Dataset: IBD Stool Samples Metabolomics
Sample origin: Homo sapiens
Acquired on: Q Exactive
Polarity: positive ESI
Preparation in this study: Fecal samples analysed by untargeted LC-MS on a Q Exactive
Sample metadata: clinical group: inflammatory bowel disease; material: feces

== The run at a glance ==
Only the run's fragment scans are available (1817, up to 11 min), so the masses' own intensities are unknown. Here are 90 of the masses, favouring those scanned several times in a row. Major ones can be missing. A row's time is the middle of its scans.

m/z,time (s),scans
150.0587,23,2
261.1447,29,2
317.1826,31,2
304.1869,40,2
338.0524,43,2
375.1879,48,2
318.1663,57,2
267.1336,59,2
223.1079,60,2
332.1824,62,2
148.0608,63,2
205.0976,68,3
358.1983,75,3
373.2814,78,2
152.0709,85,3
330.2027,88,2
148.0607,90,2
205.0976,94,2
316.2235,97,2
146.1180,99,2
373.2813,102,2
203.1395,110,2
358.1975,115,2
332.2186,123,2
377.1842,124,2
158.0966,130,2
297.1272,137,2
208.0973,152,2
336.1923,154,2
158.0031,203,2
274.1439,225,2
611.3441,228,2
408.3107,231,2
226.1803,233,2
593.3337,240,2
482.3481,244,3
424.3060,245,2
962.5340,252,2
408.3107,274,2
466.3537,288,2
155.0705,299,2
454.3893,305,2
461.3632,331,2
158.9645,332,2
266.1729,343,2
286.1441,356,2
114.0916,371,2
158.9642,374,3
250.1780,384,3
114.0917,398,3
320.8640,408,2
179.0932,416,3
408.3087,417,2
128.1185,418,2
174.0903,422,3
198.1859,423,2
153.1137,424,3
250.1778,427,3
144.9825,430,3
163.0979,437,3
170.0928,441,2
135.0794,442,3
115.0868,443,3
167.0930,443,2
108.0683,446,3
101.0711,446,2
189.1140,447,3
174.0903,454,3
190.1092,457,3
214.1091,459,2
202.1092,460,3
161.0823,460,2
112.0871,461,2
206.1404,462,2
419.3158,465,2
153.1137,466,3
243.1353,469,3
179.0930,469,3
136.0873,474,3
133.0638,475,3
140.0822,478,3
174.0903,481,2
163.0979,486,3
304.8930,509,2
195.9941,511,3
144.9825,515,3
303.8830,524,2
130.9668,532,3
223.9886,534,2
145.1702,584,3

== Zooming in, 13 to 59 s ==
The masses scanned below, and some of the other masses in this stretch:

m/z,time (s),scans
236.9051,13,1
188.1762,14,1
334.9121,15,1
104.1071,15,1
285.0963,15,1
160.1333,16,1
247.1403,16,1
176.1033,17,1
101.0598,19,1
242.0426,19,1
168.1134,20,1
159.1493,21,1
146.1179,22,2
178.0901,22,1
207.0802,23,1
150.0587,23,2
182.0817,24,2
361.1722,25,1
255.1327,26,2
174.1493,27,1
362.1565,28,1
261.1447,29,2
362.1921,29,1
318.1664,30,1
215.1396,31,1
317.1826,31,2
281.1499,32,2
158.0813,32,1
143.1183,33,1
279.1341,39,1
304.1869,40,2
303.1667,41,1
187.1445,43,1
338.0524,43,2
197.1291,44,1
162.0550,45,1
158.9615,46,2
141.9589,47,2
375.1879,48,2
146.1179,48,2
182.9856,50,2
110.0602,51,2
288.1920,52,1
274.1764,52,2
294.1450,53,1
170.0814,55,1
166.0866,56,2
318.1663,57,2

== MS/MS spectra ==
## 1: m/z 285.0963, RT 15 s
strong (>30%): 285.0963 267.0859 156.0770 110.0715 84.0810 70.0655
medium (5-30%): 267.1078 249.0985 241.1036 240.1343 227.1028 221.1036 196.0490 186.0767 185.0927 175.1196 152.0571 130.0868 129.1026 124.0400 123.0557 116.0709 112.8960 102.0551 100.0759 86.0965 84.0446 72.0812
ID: Likely formula C9H18N4O4 ([M+K]+, ion C9H18KN4O4+). Another ion of the same compound would help confirm this. (p = 0.88).
Peaks: 70.0655 = C4H8N+; 72.0812 = C4H10N+; 84.0446 = C4H6NO+; 84.0810 = C5H10N+; 86.0965 = C5H12N+; 100.0759 = C5H10NO+; 102.0551 = C4H8NO2+; 110.0715 = C5H8N3+; 116.0709 = C5H10NO2+; 123.0557 = C6H7N2O+; 124.0400 = C6H6NO2+; 129.1026 = C6H13N2O+; 130.0868 = C6H12NO2+; 156.0770 = C6H10N3O2+; 175.1196 = C6H15N4O2+; 185.0927 = C8H13N2O3+; 186.0767 = C8H12NO4+; 196.0490 = C6H11KN3O2+; 267.0859 = C9H16KN4O3+; 285.0963 = C9H18KN4O4+ (precursor)

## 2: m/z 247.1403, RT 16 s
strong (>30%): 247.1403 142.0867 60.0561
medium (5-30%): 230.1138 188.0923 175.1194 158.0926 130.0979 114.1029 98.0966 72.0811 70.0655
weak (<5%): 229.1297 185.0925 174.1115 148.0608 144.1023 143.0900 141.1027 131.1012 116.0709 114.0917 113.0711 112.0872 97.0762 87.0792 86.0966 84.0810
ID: Comes out with scan 1, and the two masses fit one molecule, C9H18N4O4, as [M+K]+ there and [M+H]+ here. That would make the ion C9H19N4O4+.
Peaks: 70.0655 = C4H8N+; 72.0811 = C4H10N+; 84.0810 = C5H10N+; 86.0966 = C5H12N+; 97.0762 = C5H9N2+; 98.0966 = C6H12N+; 112.0872 = C5H10N3+; 113.0711 = C5H9N2O+; 114.1029 = C5H12N3+; 116.0709 = C5H10NO2+; 130.0979 = C5H12N3O+; 141.1027 = C7H13N2O+; 142.0867 = C7H12NO2+; 144.1023 = C7H14NO2+; 148.0608 = C5H10NO4+; 158.0926 = C6H12N3O2+; 175.1194 = C6H15N4O2+; 185.0925 = C8H13N2O3+; 188.0923 = C8H14NO4+; 229.1297 = C9H17N4O3+; 230.1138 = C9H16N3O4+; 247.1403 = C9H19N4O4+ (precursor)
Candidates for C9H18N4O4 [M+H]+, with the chance of each: Octopine, CC(NC(CCCNC(=N)N)C(=O)O)C(=O)O (47%); other (53%)

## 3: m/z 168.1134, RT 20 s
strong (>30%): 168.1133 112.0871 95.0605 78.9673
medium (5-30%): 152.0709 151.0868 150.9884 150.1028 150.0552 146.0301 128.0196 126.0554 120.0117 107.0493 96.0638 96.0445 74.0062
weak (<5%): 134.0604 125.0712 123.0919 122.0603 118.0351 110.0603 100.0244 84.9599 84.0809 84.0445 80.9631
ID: Likely formula C8H13N3O ([M+H]+, ion C8H14N3O+). (p = 0.90).
Peaks: 95.0605 = C5H7N2+; 96.0445 = C5H6NO+; 107.0493 = C7H7O+; 112.0871 = C5H10N3+; 122.0603 = C7H8NO+; 150.1028 = C8H12N3+; 151.0868 = C8H11N2O+; 168.1133 = C8H14N3O+ (precursor)
Candidates for C8H13N3O [M+H]+, with the chance of each: N-[2-(1H-imidazol-5-yl)ethyl]propanamide, CCC(=O)NCCc1cnc[nH]1 (in silico) (11%); other (89%)

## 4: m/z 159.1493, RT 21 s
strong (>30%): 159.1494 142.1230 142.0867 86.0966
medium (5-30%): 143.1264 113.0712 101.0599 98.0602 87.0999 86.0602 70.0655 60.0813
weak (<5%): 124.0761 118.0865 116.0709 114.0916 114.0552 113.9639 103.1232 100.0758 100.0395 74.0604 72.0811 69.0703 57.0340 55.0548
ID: Likely formula C8H18N2O ([M+H]+, ion C8H19N2O+). (p = 0.80).
Peaks: 55.0548 = C4H7+; 57.0340 = C3H5O+; 60.0813 = C3H10N+; 70.0655 = C4H8N+; 86.0602 = C4H8NO+; 86.0966 = C5H12N+; 100.0758 = C5H10NO+; 103.1232 = C5H15N2+; 142.1230 = C8H16NO+; 159.1494 = C8H19N2O+ (precursor)
Candidates for C8H18N2O [M+H]+, with the chance of each: C3:0 Cadaverine, CCC(=O)NCCCCCN (22%); other (78%)

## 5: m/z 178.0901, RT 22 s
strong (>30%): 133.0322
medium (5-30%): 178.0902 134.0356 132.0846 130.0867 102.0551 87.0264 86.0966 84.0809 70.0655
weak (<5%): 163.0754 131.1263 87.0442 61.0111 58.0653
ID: Likely formula C7H15NO2S ([M+H]+, ion C7H16NO2S+). (p = 0.99).
Peaks: 58.0653 = C3H8N+; 61.0111 = C2H5S+; 70.0655 = C4H8N+; 84.0809 = C5H10N+; 86.0966 = C5H12N+; 87.0264 = C4H7S+; 102.0551 = C4H8NO2+; 130.0867 = C6H12NO2+; 132.0846 = C6H14NS+; 133.0322 = C5H9O2S+; 178.0902 = C7H16NO2S+ (precursor)
Candidates for C7H15NO2S [M+H]+, with the chance of each: 2-(dimethylamino)-4-methylsulfanylbutanoic acid, CSCCC(C(=O)O)N(C)C (35%); 2-(ethylamino)-4-methylsulfanylbutanoic acid, CCNC(CCSC)C(=O)O (6%); other (59%)

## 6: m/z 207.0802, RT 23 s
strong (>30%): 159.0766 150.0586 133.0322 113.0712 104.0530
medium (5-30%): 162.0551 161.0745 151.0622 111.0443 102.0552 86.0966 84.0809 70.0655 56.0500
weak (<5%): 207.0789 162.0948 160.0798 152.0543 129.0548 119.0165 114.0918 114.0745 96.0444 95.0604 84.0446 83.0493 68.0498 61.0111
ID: Neutral formula C7H14N2O3S ([M+H]+); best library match Glycyl-dl-methionine, SMILES C(=O)(CN)NC(CCSC)C(=O)O.
Peaks: 56.0500 = C3H6N+; 61.0111 = C2H5S+; 68.0498 = C4H6N+; 70.0655 = C4H8N+; 83.0493 = C5H7O+; 84.0446 = C4H6NO+; 84.0809 = C5H10N+; 86.0966 = C5H12N+; 95.0604 = C5H7N2+; 96.0444 = C5H6NO+; 102.0552 = C4H8NO2+; 104.0530 = C4H10NS+; 111.0443 = C6H7O2+; 113.0712 = C5H9N2O+; 133.0322 = C5H9O2S+; 150.0586 = C5H12NO2S+; 159.0766 = C6H11N2O3+; 161.0745 = C6H13N2OS+; 207.0789 = C7H15N2O3S+ (precursor)

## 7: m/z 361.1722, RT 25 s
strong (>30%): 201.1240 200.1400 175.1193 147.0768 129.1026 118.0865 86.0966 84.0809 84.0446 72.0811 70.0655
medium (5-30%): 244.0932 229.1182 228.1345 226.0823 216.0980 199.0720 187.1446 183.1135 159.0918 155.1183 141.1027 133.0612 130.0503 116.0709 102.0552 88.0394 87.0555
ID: Likely formula C14H24N4O7 ([M+H]+, ion C14H25N4O7+). (p = 0.97).
Peaks: 70.0655 = C4H8N+; 72.0811 = C4H10N+; 84.0446 = C4H6NO+; 84.0809 = C5H10N+; 86.0966 = C5H12N+; 87.0555 = C3H7N2O+; 88.0394 = C3H6NO2+; 102.0552 = C4H8NO2+; 116.0709 = C5H10NO2+; 118.0865 = C5H12NO2+; 129.1026 = C6H13N2O+; 130.0503 = C5H8NO3+; 133.0612 = C4H9N2O3+; 141.1027 = C7H13N2O+; 147.0768 = C5H11N2O3+; 155.1183 = C8H15N2O+; 159.0918 = C10H11N2+; 175.1193 = C6H15N4O2+; 183.1135 = C9H15N2O2+; 187.1446 = C9H19N2O2+; 199.0720 = C8H11N2O4+; 200.1400 = C9H18N3O2+; 201.1240 = C9H17N2O3+; 216.0980 = C8H14N3O4+; 226.0823 = C9H12N3O4+; 228.1345 = C10H18N3O3+; 229.1182 = C10H17N2O4+; 244.0932 = C9H14N3O5+

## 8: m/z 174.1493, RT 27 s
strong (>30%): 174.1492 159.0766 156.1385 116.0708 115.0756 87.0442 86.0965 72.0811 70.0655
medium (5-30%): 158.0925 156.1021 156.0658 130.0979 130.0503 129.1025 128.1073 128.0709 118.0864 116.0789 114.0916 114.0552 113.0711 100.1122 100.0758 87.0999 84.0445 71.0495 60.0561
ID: The ion is C9H20NO2+. (p = 0.99).
Peaks: 70.0655 = C4H8N+; 71.0495 = C4H7O+; 72.0811 = C4H10N+; 84.0445 = C4H6NO+; 86.0965 = C5H12N+; 87.0442 = C4H7O2+; 100.0758 = C5H10NO+; 100.1122 = C6H14N+; 114.0916 = C6H12NO+; 115.0756 = C6H11O2+; 116.0708 = C5H10NO2+; 118.0864 = C5H12NO2+; 128.1073 = C7H14NO+; 156.1385 = C9H18NO+; 174.1492 = C9H20NO2+ (precursor)

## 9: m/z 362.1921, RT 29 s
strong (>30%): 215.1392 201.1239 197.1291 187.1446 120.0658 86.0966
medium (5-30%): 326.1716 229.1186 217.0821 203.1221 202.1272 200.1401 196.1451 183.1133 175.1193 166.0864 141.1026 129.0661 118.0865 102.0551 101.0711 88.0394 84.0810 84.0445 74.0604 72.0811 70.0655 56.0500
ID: Likely formula C15H27N3O7 ([M+H]+, ion C15H28N3O7+). (p = 0.99).
Peaks: 56.0500 = C3H6N+; 70.0655 = C4H8N+; 72.0811 = C4H10N+; 74.0604 = C3H8NO+; 84.0445 = C4H6NO+; 84.0810 = C5H10N+; 86.0966 = C5H12N+; 88.0394 = C3H6NO2+; 101.0711 = C4H9N2O+; 102.0551 = C4H8NO2+; 118.0865 = C5H12NO2+; 120.0658 = C4H10NO3+; 129.0661 = C5H9N2O2+; 141.1026 = C7H13N2O+; 166.0864 = C9H12NO2+; 183.1133 = C9H15N2O2+; 187.1446 = C9H19N2O2+; 196.1451 = C10H18N3O+; 197.1291 = C10H17N2O2+; 200.1401 = C9H18N3O2+; 201.1239 = C9H17N2O3+; 215.1392 = C10H19N2O3+; 217.0821 = C8H13N2O5+; 229.1186 = C10H17N2O4+; 326.1716 = C15H24N3O5+

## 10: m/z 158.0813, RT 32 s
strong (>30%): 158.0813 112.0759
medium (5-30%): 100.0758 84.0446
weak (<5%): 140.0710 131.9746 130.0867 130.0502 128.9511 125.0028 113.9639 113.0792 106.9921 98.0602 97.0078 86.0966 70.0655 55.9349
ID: Likely formula C7H11NO3 ([M+H]+, ion C7H12NO3+). (p = 0.86).
Peaks: 70.0655 = C4H8N+; 84.0446 = C4H6NO+; 98.0602 = C5H8NO+; 100.0758 = C5H10NO+; 112.0759 = C6H10NO+; 130.0867 = C6H12NO2+; 158.0813 = C7H12NO3+ (precursor)
Candidates for C7H11NO3 [M+H]+, with the chance of each: 1-ethyl-5-oxopyrrolidine-2-carboxylic acid, CCN1C(=O)CCC1C(=O)O (16%); N-acetylproline, CC(=O)N1CCCC1C(=O)O (3%); other (81%)

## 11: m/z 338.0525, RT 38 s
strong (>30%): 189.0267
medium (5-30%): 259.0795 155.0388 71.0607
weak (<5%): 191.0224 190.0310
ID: C8H15N7O2S3, seen as [M+H]+; assigned to famotidine, NC(N)=Nc1nc(CSCCC(N)=NS(N)(=O)=O)cs1. (p = 0.95).
Peaks: 71.0607 = C3H7N2+; 155.0388 = C5H7N4S+; 189.0267 = C5H9N4S2+; 259.0795 = C8H15N6S2+
Candidates for C8H15N7O2S3 [M+H]+, with the chance of each: famotidine, NC(N)=Nc1nc(CSCCC(N)=NS(N)(=O)=O)cs1 (95%); other (5%)

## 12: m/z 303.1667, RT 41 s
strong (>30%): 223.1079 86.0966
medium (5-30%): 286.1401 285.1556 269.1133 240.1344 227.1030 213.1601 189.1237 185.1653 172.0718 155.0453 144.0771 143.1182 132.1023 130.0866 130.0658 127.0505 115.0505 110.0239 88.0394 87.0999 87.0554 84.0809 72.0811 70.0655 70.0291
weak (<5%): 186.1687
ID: Likely formula C12H22N4O5 ([M+H]+, ion C12H23N4O5+). (p = 1.00).
Peaks: 70.0291 = C3H4NO+; 70.0655 = C4H8N+; 72.0811 = C4H10N+; 84.0809 = C5H10N+; 86.0966 = C5H12N+; 87.0554 = C3H7N2O+; 88.0394 = C3H6NO2+; 110.0239 = C5H4NO2+; 115.0505 = C4H7N2O2+; 127.0505 = C5H7N2O2+; 130.0658 = C9H8N+; 130.0866 = C6H12NO2+; 132.1023 = C6H14NO2+; 143.1182 = C7H15N2O+; 144.0771 = C5H10N3O2+; 155.0453 = C6H7N2O3+; 172.0718 = C6H10N3O3+; 185.1653 = C10H21N2O+; 189.1237 = C8H17N2O3+; 213.1601 = C11H21N2O2+; 223.1079 = C11H15N2O3+; 227.1030 = C10H15N2O4+; 240.1344 = C11H18N3O3+; 285.1556 = C12H21N4O4+; 286.1401 = C12H20N3O5+
Candidates for C12H22N4O5 [M+H]+, with the chance of each: Asn-Gly-Ile, CCC(C)C(NC(=O)CNC(=O)C(N)CC(N)=O)C(=O)O (11%); Asn-Gly-Leu, CC(C)CC(NC(=O)CNC(=O)C(N)CC(N)=O)C(=O)O (6%); other (83%)

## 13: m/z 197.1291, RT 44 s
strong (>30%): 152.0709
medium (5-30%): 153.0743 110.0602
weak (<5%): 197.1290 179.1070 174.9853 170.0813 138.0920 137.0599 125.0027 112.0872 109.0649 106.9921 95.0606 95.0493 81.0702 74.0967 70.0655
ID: The ion is C10H17N2O2+. (p = 0.92).
Peaks: 95.0606 = C5H7N2+; 110.0602 = C6H8NO+; 152.0709 = C8H10NO2+; 197.1290 = C10H17N2O2+ (precursor)
Candidates for C10H13NO2 [M+NH4]+, with the chance of each: phenacetin, CCOc1ccc(NC(C)=O)cc1 (48%); 3,4-Methylenedioxyamphetamine (MDA), CC(N)Cc1ccc2c(c1)OCO2 (4%); other (48%)

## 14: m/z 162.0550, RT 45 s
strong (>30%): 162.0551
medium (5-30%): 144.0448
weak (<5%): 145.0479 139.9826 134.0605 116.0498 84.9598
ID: The ion is C9H8NO2+. (p = 1.00).
Peaks: 116.0498 = C8H6N+; 134.0605 = C8H8NO+; 144.0448 = C9H6NO+; 162.0551 = C9H8NO2+ (precursor)

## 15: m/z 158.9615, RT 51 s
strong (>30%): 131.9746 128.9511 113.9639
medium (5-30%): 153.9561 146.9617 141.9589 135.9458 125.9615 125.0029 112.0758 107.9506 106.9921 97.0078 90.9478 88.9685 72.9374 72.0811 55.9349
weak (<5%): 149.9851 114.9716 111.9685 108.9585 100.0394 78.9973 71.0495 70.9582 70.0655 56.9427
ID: Likely salt cluster ion. (p = 0.80)

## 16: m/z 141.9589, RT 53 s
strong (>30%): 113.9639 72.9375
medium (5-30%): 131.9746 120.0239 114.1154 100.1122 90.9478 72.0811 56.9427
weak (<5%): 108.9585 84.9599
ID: Likely inorganic or metal-containing ion. (p = 0.80)

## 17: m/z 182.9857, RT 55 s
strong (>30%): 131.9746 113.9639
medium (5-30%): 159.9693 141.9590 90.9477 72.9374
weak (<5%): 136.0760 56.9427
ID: Likely inorganic or metal-containing ion. (p = 0.80)

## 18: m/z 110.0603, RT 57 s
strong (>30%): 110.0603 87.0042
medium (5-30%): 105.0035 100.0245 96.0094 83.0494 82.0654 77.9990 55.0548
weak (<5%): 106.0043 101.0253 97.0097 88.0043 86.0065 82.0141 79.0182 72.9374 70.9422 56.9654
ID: The ion is C6H8NO+. A better scan would help confirm this. Some main peaks are unassigned, so the spectrum may be mixed.

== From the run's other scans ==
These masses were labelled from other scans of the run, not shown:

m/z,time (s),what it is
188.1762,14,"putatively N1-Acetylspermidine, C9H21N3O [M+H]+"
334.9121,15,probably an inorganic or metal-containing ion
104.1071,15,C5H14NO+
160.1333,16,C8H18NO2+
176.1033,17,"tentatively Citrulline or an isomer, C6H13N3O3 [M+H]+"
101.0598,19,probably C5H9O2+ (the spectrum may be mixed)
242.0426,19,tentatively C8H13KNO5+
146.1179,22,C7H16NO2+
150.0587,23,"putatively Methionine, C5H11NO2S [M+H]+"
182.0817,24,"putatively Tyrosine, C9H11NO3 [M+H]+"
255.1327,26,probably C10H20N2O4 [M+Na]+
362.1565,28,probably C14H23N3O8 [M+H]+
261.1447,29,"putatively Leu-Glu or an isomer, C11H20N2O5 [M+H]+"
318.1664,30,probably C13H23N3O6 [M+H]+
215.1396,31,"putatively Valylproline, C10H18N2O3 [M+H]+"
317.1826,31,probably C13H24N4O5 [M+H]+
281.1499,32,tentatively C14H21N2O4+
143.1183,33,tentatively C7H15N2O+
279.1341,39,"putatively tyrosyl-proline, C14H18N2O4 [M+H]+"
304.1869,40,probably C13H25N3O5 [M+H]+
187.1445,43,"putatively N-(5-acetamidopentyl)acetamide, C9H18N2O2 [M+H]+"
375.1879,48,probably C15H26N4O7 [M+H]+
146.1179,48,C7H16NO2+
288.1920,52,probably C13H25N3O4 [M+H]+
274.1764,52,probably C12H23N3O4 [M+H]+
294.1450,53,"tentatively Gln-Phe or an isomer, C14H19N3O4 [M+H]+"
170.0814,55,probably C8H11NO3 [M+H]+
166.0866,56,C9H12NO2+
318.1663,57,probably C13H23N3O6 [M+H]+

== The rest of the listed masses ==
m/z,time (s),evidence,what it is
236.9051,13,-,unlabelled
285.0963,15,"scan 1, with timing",probably [M+K]+ of the molecule that gives 247.1403 (C9H18N4O4)
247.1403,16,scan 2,probably C9H18N4O4 [M+H]+
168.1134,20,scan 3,probably C8H13N3O [M+H]+
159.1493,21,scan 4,probably C8H18N2O [M+H]+
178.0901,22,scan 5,probably C7H15NO2S [M+H]+
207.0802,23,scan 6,"putatively Glycyl-dl-methionine, C7H14N2O3S [M+H]+"
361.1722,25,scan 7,probably C14H24N4O7 [M+H]+
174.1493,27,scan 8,C9H20NO2+
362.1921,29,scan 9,probably C15H27N3O7 [M+H]+
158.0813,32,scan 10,probably C7H11NO3 [M+H]+
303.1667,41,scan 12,probably C12H22N4O5 [M+H]+
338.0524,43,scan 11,"famotidine, C8H15N7O2S3 [M+H]+"
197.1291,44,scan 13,C10H17N2O2+
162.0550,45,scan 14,C9H8NO2+
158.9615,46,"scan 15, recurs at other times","probably a salt cluster ion (perhaps background, or a peak's tail)"
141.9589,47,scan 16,probably an inorganic or metal-containing ion
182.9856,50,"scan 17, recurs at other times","probably an inorganic or metal-containing ion (perhaps background, or a peak's tail)"
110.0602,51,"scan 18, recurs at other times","probably C6H8NO+ (the spectrum may be mixed) (perhaps background, or a peak's tail)"

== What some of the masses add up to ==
- At 16 s, 2 masses probably come from one molecule, C9H18N4O4: 247.1403 [M+H]+ and 285.0963 [M+K]+.